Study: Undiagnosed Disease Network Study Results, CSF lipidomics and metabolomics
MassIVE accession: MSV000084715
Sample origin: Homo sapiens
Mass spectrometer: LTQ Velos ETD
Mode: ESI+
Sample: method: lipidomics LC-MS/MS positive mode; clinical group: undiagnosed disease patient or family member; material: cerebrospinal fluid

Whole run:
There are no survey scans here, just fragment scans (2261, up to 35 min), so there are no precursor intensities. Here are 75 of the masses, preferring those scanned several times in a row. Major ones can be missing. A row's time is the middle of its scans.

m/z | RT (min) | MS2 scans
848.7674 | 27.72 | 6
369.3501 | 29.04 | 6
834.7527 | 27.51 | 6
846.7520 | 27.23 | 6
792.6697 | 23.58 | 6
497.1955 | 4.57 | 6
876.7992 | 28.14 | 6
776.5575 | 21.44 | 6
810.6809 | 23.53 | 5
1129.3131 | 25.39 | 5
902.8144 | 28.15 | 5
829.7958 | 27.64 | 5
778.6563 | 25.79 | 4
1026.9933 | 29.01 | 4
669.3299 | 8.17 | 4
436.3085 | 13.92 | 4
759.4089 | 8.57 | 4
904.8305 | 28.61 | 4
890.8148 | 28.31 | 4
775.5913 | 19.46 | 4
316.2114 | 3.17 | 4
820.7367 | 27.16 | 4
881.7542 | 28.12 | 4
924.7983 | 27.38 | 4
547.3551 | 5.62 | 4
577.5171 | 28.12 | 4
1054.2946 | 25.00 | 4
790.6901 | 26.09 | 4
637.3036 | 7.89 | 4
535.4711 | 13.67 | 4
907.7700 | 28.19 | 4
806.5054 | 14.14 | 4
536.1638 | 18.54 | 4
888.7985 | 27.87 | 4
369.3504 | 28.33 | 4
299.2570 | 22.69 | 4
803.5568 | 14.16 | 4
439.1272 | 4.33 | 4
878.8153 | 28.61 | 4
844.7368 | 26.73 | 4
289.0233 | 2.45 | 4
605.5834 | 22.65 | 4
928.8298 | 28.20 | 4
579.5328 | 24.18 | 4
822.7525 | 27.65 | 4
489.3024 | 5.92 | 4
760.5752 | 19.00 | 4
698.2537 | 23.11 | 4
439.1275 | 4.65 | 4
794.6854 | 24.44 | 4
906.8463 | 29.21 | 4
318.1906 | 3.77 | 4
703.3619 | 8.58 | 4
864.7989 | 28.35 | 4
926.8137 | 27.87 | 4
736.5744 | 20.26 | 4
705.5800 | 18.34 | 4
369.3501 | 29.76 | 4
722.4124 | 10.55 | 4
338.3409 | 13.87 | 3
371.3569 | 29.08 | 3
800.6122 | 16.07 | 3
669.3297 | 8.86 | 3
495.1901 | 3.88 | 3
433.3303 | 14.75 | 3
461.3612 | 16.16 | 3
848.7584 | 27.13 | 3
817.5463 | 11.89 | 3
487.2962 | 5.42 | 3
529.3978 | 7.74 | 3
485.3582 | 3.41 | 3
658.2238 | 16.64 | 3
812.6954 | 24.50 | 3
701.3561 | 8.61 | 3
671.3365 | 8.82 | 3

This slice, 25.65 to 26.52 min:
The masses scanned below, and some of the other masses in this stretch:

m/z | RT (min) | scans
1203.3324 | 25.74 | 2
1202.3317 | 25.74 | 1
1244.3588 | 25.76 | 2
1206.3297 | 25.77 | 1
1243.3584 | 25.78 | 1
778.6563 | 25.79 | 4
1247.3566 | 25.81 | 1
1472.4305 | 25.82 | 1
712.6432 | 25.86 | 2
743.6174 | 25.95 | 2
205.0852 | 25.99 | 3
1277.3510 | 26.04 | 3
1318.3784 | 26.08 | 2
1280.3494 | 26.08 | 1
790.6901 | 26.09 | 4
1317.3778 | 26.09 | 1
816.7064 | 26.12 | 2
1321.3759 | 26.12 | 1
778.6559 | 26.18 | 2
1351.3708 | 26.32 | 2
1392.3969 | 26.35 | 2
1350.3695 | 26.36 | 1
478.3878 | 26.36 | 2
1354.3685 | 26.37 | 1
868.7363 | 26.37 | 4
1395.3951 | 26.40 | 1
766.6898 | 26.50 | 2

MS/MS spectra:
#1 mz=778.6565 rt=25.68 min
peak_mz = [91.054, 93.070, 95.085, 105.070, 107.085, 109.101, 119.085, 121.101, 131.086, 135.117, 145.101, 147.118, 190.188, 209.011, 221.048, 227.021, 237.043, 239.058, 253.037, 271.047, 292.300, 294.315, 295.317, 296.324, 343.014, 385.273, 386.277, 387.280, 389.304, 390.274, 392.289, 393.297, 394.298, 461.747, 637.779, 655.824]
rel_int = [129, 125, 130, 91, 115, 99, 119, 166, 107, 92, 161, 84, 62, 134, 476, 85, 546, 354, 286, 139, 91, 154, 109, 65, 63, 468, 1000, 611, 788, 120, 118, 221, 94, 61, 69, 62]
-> By mass alone: 145.101 C11H13+, 135.117 C10H15+, 131.086 C10H11+, 121.101 C9H13+, 119.085 C9H11+, 109.101 C8H13+, 107.085 C8H11+, 105.070 C8H9+, 95.085 C7H11+, 93.070 C7H9+, 91.054 C7H7+.

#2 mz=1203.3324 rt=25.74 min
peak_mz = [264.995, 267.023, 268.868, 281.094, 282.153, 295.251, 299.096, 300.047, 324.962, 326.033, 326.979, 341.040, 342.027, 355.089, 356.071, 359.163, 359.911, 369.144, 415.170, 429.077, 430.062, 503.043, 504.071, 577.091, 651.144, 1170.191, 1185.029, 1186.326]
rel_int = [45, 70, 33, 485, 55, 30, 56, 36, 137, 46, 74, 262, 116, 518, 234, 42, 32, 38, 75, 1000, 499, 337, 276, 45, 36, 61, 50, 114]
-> Likely siloxane background ion. A better scan would help confirm this.

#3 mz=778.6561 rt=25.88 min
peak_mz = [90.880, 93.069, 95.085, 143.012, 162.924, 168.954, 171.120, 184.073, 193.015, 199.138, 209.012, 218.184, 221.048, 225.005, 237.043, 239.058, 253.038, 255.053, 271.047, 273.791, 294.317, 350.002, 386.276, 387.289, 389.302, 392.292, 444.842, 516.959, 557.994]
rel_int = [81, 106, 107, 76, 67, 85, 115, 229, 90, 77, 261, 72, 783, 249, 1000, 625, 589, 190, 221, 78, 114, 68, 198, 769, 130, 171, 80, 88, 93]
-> By mass alone: 95.085 C7H11+, 93.069 C7H9+.

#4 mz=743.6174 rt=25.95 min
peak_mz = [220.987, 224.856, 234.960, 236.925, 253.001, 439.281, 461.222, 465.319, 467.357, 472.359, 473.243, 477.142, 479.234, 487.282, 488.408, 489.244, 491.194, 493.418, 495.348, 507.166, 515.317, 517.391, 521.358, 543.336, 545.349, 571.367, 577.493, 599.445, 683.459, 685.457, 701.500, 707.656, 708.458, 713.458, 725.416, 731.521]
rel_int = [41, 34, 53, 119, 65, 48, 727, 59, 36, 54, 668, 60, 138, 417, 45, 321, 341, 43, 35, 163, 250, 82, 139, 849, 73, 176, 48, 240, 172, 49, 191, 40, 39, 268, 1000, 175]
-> Best ion formula, uncertain: C45H84NaO6+. A better scan would help confirm this. Some main peaks are unassigned, so the spectrum may be mixed.

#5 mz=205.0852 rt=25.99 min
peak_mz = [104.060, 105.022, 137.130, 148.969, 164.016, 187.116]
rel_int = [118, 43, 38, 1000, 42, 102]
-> Best ion formula, uncertain: C12H13O3+. A better scan would help confirm this. Some main peaks are unassigned, so the spectrum may be mixed.

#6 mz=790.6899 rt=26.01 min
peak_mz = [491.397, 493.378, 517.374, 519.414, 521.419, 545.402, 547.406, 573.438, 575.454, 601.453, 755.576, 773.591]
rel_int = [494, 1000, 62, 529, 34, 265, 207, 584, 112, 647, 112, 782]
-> Best ion formula, uncertain: C49H92NO6+. Some main peaks are unassigned, so the spectrum may be mixed.

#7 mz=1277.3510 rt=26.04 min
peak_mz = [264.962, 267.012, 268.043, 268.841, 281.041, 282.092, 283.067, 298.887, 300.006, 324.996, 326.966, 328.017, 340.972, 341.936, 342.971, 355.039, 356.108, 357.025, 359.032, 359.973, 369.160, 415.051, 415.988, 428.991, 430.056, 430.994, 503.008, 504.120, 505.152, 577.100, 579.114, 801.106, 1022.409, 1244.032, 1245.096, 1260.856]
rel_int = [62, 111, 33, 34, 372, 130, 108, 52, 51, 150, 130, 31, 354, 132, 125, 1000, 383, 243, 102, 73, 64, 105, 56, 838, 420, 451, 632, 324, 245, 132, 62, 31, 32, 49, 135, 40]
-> Likely siloxane background ion. A better scan would help confirm this.

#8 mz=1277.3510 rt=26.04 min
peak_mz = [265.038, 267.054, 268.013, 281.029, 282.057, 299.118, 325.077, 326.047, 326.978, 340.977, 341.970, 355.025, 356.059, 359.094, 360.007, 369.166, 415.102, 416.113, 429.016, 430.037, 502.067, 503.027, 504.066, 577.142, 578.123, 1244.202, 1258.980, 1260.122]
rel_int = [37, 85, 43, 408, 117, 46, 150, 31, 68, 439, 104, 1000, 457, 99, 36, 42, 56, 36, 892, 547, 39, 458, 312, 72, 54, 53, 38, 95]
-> Likely siloxane background ion. A better scan would help confirm this.

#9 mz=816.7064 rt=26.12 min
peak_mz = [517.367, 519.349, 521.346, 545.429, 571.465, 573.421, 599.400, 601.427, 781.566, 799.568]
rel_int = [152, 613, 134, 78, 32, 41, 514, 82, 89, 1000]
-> Best ion formula, uncertain: C51H94NO6+. Some main peaks are unassigned, so the spectrum may be mixed.

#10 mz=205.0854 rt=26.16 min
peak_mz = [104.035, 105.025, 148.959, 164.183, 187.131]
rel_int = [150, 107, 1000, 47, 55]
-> Best ion formula, uncertain: C12H13O3+. A better scan would help confirm this. Some main peaks are unassigned, so the spectrum may be mixed.

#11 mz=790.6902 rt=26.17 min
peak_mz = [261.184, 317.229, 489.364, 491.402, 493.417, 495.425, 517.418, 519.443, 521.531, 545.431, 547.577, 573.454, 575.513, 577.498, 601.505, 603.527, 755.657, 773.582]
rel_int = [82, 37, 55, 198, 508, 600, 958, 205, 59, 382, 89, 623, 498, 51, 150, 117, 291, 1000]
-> Best ion formula, uncertain: C49H92NO6+. Some main peaks are unassigned, so the spectrum may be mixed.

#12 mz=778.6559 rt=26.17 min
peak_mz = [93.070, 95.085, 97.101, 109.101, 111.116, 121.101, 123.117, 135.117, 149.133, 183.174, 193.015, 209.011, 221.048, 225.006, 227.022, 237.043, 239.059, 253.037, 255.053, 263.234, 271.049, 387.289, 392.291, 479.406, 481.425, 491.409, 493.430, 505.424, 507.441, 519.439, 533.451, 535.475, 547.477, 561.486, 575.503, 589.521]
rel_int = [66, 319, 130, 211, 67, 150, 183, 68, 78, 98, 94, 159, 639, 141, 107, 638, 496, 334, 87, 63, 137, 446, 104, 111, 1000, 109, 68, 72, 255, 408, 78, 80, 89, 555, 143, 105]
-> By mass alone: 135.117 C10H15+, 123.117 C9H15+, 121.101 C9H13+, 109.101 C8H13+, 97.101 C7H13+, 95.085 C7H11+, 93.070 C7H9+.

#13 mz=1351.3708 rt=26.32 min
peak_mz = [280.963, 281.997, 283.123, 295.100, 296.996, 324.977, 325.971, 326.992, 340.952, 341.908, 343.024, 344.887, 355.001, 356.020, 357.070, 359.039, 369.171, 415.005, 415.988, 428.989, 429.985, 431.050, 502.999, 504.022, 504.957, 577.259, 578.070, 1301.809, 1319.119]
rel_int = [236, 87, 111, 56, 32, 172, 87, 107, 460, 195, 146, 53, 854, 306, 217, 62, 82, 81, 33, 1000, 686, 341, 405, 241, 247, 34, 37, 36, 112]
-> Likely siloxane background ion. A better scan would help confirm this.

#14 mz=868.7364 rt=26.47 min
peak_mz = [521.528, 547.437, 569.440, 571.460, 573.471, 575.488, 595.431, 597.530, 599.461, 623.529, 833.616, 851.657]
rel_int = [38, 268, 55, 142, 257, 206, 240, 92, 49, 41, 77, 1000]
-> Best ion formula, uncertain: C55H98NO6+.

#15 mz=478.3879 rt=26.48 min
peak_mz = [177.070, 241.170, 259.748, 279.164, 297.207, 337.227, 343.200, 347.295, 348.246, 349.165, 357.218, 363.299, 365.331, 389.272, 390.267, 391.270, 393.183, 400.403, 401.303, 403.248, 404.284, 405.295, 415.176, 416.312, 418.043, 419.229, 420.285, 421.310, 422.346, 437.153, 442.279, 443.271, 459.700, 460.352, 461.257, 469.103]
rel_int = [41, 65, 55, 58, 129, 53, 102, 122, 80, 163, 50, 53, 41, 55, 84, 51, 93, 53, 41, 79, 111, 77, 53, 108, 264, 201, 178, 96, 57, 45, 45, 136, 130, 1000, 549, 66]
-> Best ion formula, uncertain: C29H52NO4+.

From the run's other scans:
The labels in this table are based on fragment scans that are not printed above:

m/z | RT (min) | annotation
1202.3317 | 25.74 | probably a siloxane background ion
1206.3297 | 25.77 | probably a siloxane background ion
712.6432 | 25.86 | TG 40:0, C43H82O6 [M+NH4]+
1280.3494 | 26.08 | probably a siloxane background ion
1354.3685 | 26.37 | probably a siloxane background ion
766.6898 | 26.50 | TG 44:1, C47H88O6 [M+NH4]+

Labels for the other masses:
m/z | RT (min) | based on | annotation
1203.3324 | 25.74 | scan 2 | probably a siloxane background ion
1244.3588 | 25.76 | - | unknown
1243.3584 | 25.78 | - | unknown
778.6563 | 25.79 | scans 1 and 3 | unknown
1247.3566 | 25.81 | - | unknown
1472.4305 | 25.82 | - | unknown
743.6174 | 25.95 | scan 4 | tentatively C45H84NaO6+ (the spectrum may be mixed)
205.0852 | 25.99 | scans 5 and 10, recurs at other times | tentatively C12H13O3+ (the spectrum may be mixed) (perhaps background, or a peak's tail)
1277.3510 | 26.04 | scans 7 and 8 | probably a siloxane background ion
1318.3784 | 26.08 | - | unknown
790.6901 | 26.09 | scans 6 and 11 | tentatively C49H92NO6+ (the spectrum may be mixed)
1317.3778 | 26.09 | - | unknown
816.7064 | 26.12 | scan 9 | tentatively C51H94NO6+ (the spectrum may be mixed)
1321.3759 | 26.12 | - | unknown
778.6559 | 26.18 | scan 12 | unknown
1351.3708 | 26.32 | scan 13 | probably a siloxane background ion
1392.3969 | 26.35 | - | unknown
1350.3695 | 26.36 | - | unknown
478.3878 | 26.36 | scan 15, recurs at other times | tentatively C29H52NO4+ (perhaps background, or a peak's tail)
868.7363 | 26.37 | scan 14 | tentatively C55H98NO6+
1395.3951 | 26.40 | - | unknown